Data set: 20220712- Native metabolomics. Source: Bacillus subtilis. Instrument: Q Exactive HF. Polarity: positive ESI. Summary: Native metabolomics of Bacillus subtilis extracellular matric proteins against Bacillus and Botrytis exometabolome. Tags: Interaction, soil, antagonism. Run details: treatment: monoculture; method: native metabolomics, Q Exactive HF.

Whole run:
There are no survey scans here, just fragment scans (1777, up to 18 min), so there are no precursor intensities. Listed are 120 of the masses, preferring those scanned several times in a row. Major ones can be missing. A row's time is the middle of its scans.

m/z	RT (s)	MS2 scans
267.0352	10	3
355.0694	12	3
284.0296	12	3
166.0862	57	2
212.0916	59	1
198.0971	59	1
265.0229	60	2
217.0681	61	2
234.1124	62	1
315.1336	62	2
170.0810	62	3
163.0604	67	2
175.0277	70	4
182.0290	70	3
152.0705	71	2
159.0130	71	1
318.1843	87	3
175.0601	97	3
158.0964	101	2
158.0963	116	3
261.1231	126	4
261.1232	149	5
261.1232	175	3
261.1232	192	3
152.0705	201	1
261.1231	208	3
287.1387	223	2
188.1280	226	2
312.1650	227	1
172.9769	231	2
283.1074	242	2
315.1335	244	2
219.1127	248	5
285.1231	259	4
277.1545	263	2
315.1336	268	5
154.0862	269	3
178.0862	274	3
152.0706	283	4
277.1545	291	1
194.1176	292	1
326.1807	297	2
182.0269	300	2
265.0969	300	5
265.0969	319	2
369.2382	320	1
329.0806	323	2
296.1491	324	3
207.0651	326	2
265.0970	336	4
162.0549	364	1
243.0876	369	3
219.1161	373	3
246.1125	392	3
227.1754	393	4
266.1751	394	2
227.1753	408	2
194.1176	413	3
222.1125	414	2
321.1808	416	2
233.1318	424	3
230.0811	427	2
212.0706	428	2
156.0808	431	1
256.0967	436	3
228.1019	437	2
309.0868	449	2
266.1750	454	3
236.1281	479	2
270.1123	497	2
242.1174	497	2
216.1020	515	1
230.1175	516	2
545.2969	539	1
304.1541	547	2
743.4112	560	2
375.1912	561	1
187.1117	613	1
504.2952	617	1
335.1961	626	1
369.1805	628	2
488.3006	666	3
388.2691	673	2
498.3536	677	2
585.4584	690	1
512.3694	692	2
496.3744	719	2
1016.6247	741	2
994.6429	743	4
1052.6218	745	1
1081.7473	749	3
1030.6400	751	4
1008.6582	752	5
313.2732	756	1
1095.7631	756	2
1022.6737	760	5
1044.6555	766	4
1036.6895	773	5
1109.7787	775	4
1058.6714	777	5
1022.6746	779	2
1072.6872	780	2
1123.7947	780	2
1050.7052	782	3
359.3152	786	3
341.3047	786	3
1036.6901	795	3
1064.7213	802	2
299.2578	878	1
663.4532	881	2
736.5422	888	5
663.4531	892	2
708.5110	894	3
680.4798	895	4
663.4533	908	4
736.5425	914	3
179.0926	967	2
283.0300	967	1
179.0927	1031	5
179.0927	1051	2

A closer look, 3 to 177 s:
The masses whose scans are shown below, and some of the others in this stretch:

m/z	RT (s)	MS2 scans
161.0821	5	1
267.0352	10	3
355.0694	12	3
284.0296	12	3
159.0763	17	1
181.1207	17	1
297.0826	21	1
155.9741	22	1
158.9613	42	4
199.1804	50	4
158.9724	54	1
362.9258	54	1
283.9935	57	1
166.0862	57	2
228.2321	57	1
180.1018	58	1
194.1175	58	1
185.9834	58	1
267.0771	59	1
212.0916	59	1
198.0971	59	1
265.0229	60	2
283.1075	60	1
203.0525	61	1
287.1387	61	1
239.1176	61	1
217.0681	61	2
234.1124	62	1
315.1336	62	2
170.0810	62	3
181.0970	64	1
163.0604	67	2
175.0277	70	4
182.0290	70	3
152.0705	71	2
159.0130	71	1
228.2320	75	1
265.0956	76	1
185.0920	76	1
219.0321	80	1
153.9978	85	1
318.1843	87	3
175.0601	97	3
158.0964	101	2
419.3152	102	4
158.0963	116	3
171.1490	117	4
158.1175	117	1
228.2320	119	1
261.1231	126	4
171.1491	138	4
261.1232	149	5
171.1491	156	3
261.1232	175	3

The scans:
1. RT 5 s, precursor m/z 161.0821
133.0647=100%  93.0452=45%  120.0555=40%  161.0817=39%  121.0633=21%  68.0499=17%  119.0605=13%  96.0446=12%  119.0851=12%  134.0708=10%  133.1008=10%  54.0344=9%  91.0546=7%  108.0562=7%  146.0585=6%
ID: Ion formula C8H9N4+; adduct and structure open.
Fragment ions: 54.0344: C3H4N+ (loss of C5H5N3); 68.0499: C4H6N+ (loss of C4H3N3); 93.0452: C5H5N2+ (loss of C3H4N2); 108.0562: C5H6N3+ (loss of C3H3N); 119.0605: C7H7N2+ (loss of CH2N2); 120.0555: C6H6N3+ (loss of C2H3N); 121.0633: C6H7N3+•; 161.0817: C8H9N4+ precursor

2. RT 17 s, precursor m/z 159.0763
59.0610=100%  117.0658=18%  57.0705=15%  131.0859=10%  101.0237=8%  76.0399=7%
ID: Ion formula C6H11N2O3+; adduct and structure open.
Fragment ions: 57.0705: C4H9+ (loss of C2H2N2O3); 59.0610: C2H7N2+ (loss of C4H4O3); 76.0399: C2H6NO2+ (loss of C4H5NO); 101.0237: C4H5O3+ (loss of C2H6N2); 117.0658: C4H9N2O2+ (loss of C2H2O)

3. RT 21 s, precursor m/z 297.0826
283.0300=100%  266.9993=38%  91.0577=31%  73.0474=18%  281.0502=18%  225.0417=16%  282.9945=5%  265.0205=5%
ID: Likely iron adduct ion: FeC10H25O4S+.

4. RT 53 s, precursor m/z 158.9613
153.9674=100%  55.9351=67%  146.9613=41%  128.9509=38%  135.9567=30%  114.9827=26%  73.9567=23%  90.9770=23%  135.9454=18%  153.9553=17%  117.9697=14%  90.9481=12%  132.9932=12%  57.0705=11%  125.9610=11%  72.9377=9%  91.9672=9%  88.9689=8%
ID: Likely salt cluster ion.

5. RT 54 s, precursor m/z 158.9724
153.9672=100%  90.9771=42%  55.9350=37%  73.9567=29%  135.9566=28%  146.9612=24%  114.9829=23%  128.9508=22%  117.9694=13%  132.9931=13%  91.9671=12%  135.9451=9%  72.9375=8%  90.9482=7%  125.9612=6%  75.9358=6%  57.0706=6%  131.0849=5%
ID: Likely inorganic or metal-containing ion.

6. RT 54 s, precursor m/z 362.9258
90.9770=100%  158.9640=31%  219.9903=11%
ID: Likely salt cluster ion.

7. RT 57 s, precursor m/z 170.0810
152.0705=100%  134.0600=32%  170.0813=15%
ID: Best structure, with high confidence: pyridoxine, Cc1ncc(CO)c(CO)c1O (C8H11NO3, [M+H]+). Likely class: Pyridines and derivatives.
Fragment ions: 134.0600: C8H8NO+ (loss of 2 H2O); 152.0705: C8H10NO2+ (loss of H2O); 170.0813: C8H12NO3+ precursor
Ranked candidates for C8H11NO3 [M+H]+: pyridoxine, Cc1ncc(CO)c(CO)c1O 0.91; something else 0.09

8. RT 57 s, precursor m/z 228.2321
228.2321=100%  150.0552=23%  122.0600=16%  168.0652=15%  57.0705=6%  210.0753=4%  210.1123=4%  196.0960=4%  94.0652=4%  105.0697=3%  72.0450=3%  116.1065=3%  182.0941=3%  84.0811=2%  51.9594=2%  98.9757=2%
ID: Tentative composition C14H30NO+. The call may need more than this one scan.

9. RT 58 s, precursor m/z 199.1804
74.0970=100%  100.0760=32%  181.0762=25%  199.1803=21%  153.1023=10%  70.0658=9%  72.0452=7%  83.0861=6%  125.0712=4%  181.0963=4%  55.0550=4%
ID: Ion C11H23N2O+, likely [M+H]+ of C11H22N2O; structure open. Likely class: Organic carbonic acids and derivatives.
Fragment ions: 55.0550: C4H7+ (loss of C7H16N2O); 70.0658: C4H8N+ (loss of C7H15NO); 72.0452: C3H6NO+ (loss of C8H17N); 74.0970: C4H12N+ (loss of C7H11NO); 83.0861: C6H11+ (loss of C5H12N2O); 100.0760: C5H10NO+ (loss of C6H13N); 199.1803: C11H23N2O+ precursor
Ranked candidates for C11H22N2O [M+H]+: 3-cyclohexyl-1,1-diethylurea, CCN(CC)C(=O)NC1CCCCC1 0.20; something else 0.80

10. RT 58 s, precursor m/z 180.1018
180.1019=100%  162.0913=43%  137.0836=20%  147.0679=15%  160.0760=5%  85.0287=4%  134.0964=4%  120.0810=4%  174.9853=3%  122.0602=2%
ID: Ion formula C10H14NO2+; adduct and structure open.
Fragment ions: 85.0287: C4H5O2+ (loss of C6H9N); 120.0810: C8H10N+ (loss of C2H4O2); 122.0602: C7H8NO+ (loss of C3H6O); 134.0964: C9H12N+ (loss of CH2O2); 137.0836: C8H11NO+•; 147.0679: C9H9NO+•; 162.0913: C10H12NO+ (loss of H2O); 180.1019: C10H14NO2+ precursor

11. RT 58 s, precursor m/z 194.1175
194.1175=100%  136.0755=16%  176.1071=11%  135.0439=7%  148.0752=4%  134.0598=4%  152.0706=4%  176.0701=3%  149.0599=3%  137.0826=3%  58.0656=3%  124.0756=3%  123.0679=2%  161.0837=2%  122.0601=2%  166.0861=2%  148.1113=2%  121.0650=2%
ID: Ion formula C11H16NO2+; adduct and structure open.
Fragment ions: 58.0656: C3H8N+ (loss of C8H8O2); 121.0650: C8H9O+ (loss of C3H7NO); 122.0601: C7H8NO+ (loss of C4H8O); 123.0679: C7H9NO+•; 124.0756: C7H10NO+ (loss of C4H6O); 134.0598: C8H8NO+ (loss of C3H8O); 135.0439: C8H7O2+ (loss of C3H9N); 136.0755: C8H10NO+ (loss of C3H6O); 148.0752: C9H10NO+ (loss of C2H6O); 149.0599: C9H9O2+ (loss of C2H7N); 152.0706: C8H10NO2+ (loss of C3H6); 161.0837: C10H11NO+•; 166.0861: C9H12NO2+ (loss of C2H4); 176.1071: C11H14NO+ (loss of H2O); 194.1175: C11H16NO2+ precursor
Ranked candidates for C11H15NO2 [M+H]+: CC(=O)CC(C)Nc1ccc(O)cc1 0.34; something else 0.66

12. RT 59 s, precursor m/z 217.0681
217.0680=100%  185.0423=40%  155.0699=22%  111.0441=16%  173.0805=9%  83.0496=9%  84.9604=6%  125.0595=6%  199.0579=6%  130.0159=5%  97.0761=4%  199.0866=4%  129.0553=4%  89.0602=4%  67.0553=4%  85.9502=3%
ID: Ion C7H14NaO6+, likely [M+Na]+ of C7H14O6; structure open.
Fragment ions: 67.0553: C5H7+; 83.0496: C5H7O+; 89.0602: C4H9O2+ (loss of C3H5NaO4); 111.0441: C6H7O2+; 125.0595: C7H9O2+; 129.0553: C6H9O3+; 185.0423: C6H10NaO5+ (loss of CH4O); 199.0579: C7H12NaO5+ (loss of H2O); 217.0680: C7H14NaO6+ precursor

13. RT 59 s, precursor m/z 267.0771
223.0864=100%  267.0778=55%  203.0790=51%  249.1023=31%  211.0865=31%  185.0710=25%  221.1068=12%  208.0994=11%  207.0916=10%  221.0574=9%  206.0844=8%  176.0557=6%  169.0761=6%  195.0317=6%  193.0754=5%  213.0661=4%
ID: Ion formula C10H16N2NaO3S+; adduct and structure open. Another ion of the same compound would help confirm this.

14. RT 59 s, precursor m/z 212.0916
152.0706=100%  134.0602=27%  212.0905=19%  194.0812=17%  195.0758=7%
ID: Ion formula C10H14NO4+; adduct and structure open.
Fragment ions: 134.0602: C8H8NO+ (loss of C2H6O3); 152.0706: C8H10NO2+ (loss of C2H4O2); 194.0812: C10H12NO3+ (loss of H2O); 212.0905: C10H14NO4+ precursor

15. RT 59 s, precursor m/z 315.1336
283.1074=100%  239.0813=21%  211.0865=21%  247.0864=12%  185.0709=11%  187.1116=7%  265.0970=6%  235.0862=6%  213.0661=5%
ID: Ion C17H19N2O4+, likely [M+H]+ of C17H18N2O4; structure open. Likely class: Harmala alkaloids.
Fragment ions: 185.0709: C11H9N2O+ (loss of C6H10O3); 187.1116: C13H15O+ (loss of C4H4N2O3); 211.0865: C13H11N2O+ (loss of C4H8O3); 213.0661: C12H9N2O2+ (loss of C5H10O2); 235.0862: C15H11N2O+; 239.0813: C14H11N2O2+ (loss of C3H8O2); 247.0864: C16H11N2O+; 265.0970: C16H13N2O2+; 283.1074: C16H15N2O3+ (loss of CH4O)
Ranked candidates for C17H18N2O4 [M+H]+: COC(CC(=O)c1nccc2c1[nH]c1ccccc12)C(O)CO (in silico) 0.18; something else 0.82

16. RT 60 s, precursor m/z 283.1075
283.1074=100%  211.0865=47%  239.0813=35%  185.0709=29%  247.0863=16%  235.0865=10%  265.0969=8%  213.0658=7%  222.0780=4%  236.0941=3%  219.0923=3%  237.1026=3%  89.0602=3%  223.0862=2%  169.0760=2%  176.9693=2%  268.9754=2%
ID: Ion formula C16H15N2O3+; adduct and structure open.
Fragment ions: 169.0760: C11H9N2+ (loss of C5H6O3); 185.0709: C11H9N2O+ (loss of C5H6O2); 211.0865: C13H11N2O+ (loss of C3H4O2); 213.0658: C12H9N2O2+ (loss of C4H6O); 219.0923: C15H11N2+ (loss of CH2O2 + H2O); 223.0862: C14H11N2O+ (loss of C2H4O2); 235.0865: C15H11N2O+ (loss of CH4O2); 237.1026: C15H13N2O+ (loss of CH2O2); 239.0813: C14H11N2O2+ (loss of C2H4O); 247.0863: C16H11N2O+ (loss of 2 H2O); 265.0969: C16H13N2O2+ (loss of H2O); 283.1074: C16H15N2O3+ precursor

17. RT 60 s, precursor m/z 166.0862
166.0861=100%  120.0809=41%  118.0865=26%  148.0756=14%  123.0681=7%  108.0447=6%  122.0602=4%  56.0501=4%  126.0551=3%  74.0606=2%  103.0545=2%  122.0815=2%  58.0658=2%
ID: Ion C9H12NO2+, likely [M+H]+ of C9H11NO2; structure open.
Fragment ions: 56.0501: C3H6N+ (loss of C6H6O2); 58.0658: C3H8N+ (loss of C6H4O2); 74.0606: C3H8NO+ (loss of C6H4O); 103.0545: C8H7+ (loss of CH5NO2); 108.0447: C6H6NO+ (loss of C3H6O); 120.0809: C8H10N+ (loss of CH2O2); 122.0602: C7H8NO+ (loss of C2H4O); 123.0681: C7H9NO+•; 126.0551: C6H8NO2+ (loss of C3H4); 148.0756: C9H10NO+ (loss of H2O); 166.0861: C9H12NO2+ precursor
Ranked candidates for C9H11NO2 [M+H]+: Phenylalanine, NC(Cc1ccccc1)C(=O)O 0.20; 1-(4-hydroxyanilino)propan-2-one, CC(=O)CNc1ccc(O)cc1 0.03; something else 0.77

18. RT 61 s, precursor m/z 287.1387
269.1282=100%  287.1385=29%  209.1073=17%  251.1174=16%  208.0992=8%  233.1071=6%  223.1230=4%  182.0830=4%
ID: Ion C16H19N2O3+, likely [M+H]+ of C16H18N2O3; structure open. Likely class: Harmala alkaloids.
Fragment ions: 209.1073: C14H13N2+ (loss of C2H6O3); 223.1230: C15H15N2+ (loss of CH2O2 + H2O); 233.1071: C16H13N2+ (loss of 3 H2O); 251.1174: C16H15N2O+ (loss of 2 H2O); 269.1282: C16H17N2O2+ (loss of H2O); 287.1385: C16H19N2O3+ precursor
Ranked candidates for C16H18N2O3 [M+H]+: 5-(9H-pyrido[3,4-b]indol-1-yl)pentane-1,2,5-triol, OCC(O)CCC(O)c1nccc2c1[nH]c1ccccc12 (in silico) 0.07; CC(C(O)CO)C(O)c1nccc2c1[nH]c1ccccc12 (in silico) 0.05; OCC(O)C(O)CCc1nccc2c1[nH]c1ccccc12 (in silico) 0.03; something else 0.85

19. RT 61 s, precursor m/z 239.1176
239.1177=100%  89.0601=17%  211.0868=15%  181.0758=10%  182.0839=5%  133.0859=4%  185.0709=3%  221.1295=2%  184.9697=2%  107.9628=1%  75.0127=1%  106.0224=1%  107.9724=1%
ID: Precursor loses C2H4 to 211.0868. Small ions: 133.0859 C6H13O3+, 89.0601 C4H9O2+. Commonly read as 133.0859 (polyethylene glycol unit), 89.0601 (polyethylene glycol unit), though other structures fit. No formula scored well. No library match.

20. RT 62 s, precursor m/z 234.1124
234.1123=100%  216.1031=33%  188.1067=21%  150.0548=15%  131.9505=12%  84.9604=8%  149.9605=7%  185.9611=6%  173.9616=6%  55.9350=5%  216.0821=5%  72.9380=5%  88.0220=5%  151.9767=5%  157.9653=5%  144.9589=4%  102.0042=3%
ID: Ion formula C13H16NO3+; adduct and structure open.

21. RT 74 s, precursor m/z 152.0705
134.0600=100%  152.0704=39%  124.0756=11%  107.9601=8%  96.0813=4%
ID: Ion formula C8H10NO2+; adduct and structure open.
Fragment ions: 96.0813: C6H10N+ (loss of C2O2); 124.0756: C7H10NO+ (loss of CO); 134.0600: C8H8NO+ (loss of H2O); 152.0704: C8H10NO2+ precursor

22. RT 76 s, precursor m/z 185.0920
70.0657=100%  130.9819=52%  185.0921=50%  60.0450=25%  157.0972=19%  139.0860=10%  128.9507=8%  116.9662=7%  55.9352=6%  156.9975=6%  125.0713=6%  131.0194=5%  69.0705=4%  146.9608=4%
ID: Ion formula C8H13N2O3+; adduct and structure open. Likely class: Carboxylic acids and derivatives.
Fragment ions: 60.0450: C2H6NO+ (loss of C6H7NO2); 69.0705: C5H9+ (loss of C3H4N2O3); 70.0657: C4H8N+ (loss of C4H5NO3); 125.0713: C6H9N2O+ (loss of C2H4O2); 139.0860: C7H11N2O+ (loss of CH2O2); 157.0972: C7H13N2O2+ (loss of CO); 185.0921: C8H13N2O3+ precursor
Ranked candidates for C8H12N2O3 [M+H]+: O=C1NC(CO)C(=O)N2CCCC12 0.47; something else 0.53

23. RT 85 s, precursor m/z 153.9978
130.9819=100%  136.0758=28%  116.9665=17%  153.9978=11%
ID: Likely inorganic or metal-containing ion.

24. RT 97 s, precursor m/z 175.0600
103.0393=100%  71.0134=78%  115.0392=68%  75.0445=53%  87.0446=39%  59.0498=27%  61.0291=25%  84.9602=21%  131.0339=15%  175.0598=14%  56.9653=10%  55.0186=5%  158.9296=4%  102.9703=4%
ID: Ion formula C7H11O5+; adduct and structure open.
Fragment ions: 55.0186: C3H3O+ (loss of C4H8O4); 59.0498: C3H7O+ (loss of C4H4O4); 61.0291: C2H5O2+ (loss of C5H6O3); 71.0134: C3H3O2+ (loss of C4H8O3); 75.0445: C3H7O2+ (loss of C4H4O3); 87.0446: C4H7O2+ (loss of C3H4O3); 103.0393: C4H7O3+ (loss of C3H4O2); 115.0392: C5H7O3+ (loss of C2H4O2); 131.0339: C5H7O4+ (loss of C2H4O); 175.0598: C7H11O5+ precursor

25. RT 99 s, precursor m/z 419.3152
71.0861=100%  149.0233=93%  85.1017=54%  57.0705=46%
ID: C26H43O4+ fits the precursor's mass; [M+H]+ of C26H42O4. Structure not assigned.
Fragment ions: 57.0705: C4H9+; 71.0861: C5H11+; 85.1017: C6H13+; 149.0233: C8H5O3+

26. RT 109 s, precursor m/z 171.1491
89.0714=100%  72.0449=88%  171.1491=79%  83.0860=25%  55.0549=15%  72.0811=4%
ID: Ion C9H19N2O+, likely [M+H]+ of C9H18N2O; structure open.
Fragment ions: 55.0549: C4H7+ (loss of C5H12N2O); 72.0449: C3H6NO+ (loss of C6H13N); 72.0811: C4H10N+ (loss of C5H9NO); 83.0860: C6H11+ (loss of C3H8N2O); 89.0714: C3H9N2O+ (loss of C6H10); 171.1491: C9H19N2O+ precursor
Ranked candidates for C9H18N2O [M+H]+: 3-Cyclohexyl-1,1-dimethylurea, CN(C)C(=O)NC1CCCCC1 0.38; something else 0.62

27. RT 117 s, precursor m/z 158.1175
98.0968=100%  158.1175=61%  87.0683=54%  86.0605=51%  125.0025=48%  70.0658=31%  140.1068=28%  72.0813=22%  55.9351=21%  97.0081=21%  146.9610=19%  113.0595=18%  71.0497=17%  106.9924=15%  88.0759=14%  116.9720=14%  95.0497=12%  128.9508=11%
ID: Ion C8H16NO2+, likely [M+H]+ of C8H15NO2; structure open.
Fragment ions: 70.0658: C4H8N+ (loss of C4H8O2); 71.0497: C4H7O+ (loss of C4H9NO); 72.0813: C4H10N+ (loss of C4H6O2); 86.0605: C4H8NO+ (loss of C4H8O); 88.0759: C4H10NO+ (loss of C4H6O); 95.0497: C6H7O+; 98.0968: C6H12N+ (loss of C2H4O2); 113.0595: C6H9O2+ (loss of C2H7N); 140.1068: C8H14NO+ (loss of H2O); 158.1175: C8H16NO2+ precursor

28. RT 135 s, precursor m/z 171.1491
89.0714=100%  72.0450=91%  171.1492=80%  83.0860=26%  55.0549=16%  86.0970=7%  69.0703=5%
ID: Ion C9H19N2O+, likely [M+H]+ of C9H18N2O; structure open.
Fragment ions: 55.0549: C4H7+ (loss of C5H12N2O); 69.0703: C5H9+ (loss of C4H10N2O); 72.0450: C3H6NO+ (loss of C6H13N); 83.0860: C6H11+ (loss of C3H8N2O); 86.0970: C5H12N+ (loss of C4H7NO); 89.0714: C3H9N2O+ (loss of C6H10); 171.1492: C9H19N2O+ precursor
Ranked candidates for C9H18N2O [M+H]+: 3-Cyclohexyl-1,1-dimethylurea, CN(C)C(=O)NC1CCCCC1 0.38; something else 0.62

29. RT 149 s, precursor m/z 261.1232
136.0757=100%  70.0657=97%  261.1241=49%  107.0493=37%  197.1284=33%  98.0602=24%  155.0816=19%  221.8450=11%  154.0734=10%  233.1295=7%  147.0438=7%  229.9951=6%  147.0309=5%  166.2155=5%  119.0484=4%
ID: Putatively cyclo(tyrosyl-prolyl) (C14H16N2O3, [M+H]+): O=C1C(Cc2ccc(O)cc2)N=C(O)C2CCCN12. (Organic acids and derivatives / Carboxylic acids and derivatives).
Fragment ions: 70.0657: C4H8N+ pyrrolinium (proline/pyrrolidine immonium); 98.0602: C5H8NO+ (loss of C9H9NO2); 107.0493: C7H7O+ hydroxybenzyl; 119.0484: C8H7O+ (loss of C6H10N2O2); 136.0757: C8H10NO+ tyrosine immonium; 147.0438: C9H7O2+ (loss of C5H10N2O); 154.0734: C7H10N2O2+•; 155.0816: C7H11N2O2+ from *C1N=C(O)C2CCCN2C1=O; 233.1295: C13H17N2O2+ (loss of CO); 261.1241: C14H17N2O3+ precursor

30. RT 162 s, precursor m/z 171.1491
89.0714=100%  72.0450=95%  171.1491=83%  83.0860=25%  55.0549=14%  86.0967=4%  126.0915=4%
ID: Ion C9H19N2O+, likely [M+H]+ of C9H18N2O; structure open.
Fragment ions: 55.0549: C4H7+ (loss of C5H12N2O); 72.0450: C3H6NO+ (loss of C6H13N); 83.0860: C6H11+ (loss of C3H8N2O); 86.0967: C5H12N+ (loss of C4H7NO); 89.0714: C3H9N2O+ (loss of C6H10); 126.0915: C7H12NO+ (loss of C2H7N); 171.1491: C9H19N2O+ precursor
Ranked candidates for C9H18N2O [M+H]+: 3-Cyclohexyl-1,1-dimethylurea, CN(C)C(=O)NC1CCCCC1 0.27; something else 0.73

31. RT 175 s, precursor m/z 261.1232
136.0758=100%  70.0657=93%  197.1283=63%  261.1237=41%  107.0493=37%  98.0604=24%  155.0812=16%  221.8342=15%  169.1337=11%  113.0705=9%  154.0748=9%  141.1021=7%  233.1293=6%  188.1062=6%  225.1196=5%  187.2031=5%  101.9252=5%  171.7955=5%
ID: Level 3: C14H16N2O3 | [M+H]+ | cyclo(tyrosyl-prolyl) or isomer | O=C1C(Cc2ccc(O)cc2)N=C(O)C2CCCN12. Compound class: Organic acids and derivatives / Carboxylic acids and derivatives.
Fragment ions: 70.0657: C4H8N+ (loss of C10H9NO3); 98.0604: C5H8NO+ (loss of C9H9NO2); 107.0493: C7H7O+ (loss of C7H10N2O2); 113.0705: C5H9N2O+ (loss of C9H8O2); 136.0758: C8H10NO+ (loss of C6H7NO2); 155.0812: C7H11N2O2+ (loss of C7H6O); 233.1293: C13H17N2O2+ (loss of CO); 261.1237: C14H17N2O3+ precursor

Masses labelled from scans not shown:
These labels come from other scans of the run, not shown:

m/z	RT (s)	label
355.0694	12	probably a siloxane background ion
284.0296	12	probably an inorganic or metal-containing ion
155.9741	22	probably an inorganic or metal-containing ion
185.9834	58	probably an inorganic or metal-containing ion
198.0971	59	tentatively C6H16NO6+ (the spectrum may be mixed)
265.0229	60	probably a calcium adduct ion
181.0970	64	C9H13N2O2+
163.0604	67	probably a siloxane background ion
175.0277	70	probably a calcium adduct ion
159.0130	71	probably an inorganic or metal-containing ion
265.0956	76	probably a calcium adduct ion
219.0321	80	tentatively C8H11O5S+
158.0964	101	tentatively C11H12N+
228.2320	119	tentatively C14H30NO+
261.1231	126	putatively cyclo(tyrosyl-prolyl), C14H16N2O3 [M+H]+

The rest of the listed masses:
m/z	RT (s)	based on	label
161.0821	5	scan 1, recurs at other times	C8H9N4+ (perhaps background, or a peak's tail)
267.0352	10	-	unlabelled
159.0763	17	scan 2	C6H11N2O3+
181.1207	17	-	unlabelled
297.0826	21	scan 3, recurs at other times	probably an iron adduct ion (perhaps background, or a peak's tail)
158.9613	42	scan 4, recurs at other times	probably a salt cluster ion (perhaps background, or a peak's tail)
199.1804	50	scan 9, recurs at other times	probably C11H22N2O [M+H]+ (perhaps background, or a peak's tail)
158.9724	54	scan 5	probably an inorganic or metal-containing ion
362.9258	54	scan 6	probably a salt cluster ion
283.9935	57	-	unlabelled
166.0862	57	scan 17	probably C9H11NO2 [M+H]+
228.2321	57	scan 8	tentatively C14H30NO+
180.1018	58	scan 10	C10H14NO2+
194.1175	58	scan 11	C11H16NO2+
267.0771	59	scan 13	probably C10H16N2NaO3S+
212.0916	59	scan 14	C10H14NO4+
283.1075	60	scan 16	C16H15N2O3+
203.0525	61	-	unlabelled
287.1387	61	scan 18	probably C16H18N2O3 [M+H]+
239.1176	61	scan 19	unlabelled
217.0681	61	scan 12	probably C7H14O6 [M+Na]+
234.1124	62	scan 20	probably C13H16NO3+
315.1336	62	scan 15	probably C17H18N2O4 [M+H]+
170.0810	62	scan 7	pyridoxine, C8H11NO3 [M+H]+
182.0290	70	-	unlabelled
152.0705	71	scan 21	C8H10NO2+
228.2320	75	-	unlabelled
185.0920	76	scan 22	C8H13N2O3+
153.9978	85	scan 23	probably an inorganic or metal-containing ion
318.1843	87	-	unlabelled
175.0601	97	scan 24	C7H11O5+
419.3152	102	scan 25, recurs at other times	probably C26H42O4 [M+H]+ (perhaps background, or a peak's tail)
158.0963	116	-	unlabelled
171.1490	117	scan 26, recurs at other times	probably C9H18N2O [M+H]+ (perhaps background, or a peak's tail)
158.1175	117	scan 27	probably C8H15NO2 [M+H]+
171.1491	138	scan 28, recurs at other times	probably C9H18N2O [M+H]+ (perhaps background, or a peak's tail)
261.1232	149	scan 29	putatively cyclo(tyrosyl-prolyl), C14H16N2O3 [M+H]+
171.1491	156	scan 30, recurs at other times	probably C9H18N2O [M+H]+ (perhaps background, or a peak's tail)
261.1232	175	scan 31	tentatively cyclo(tyrosyl-prolyl) or an isomer, C14H16N2O3 [M+H]+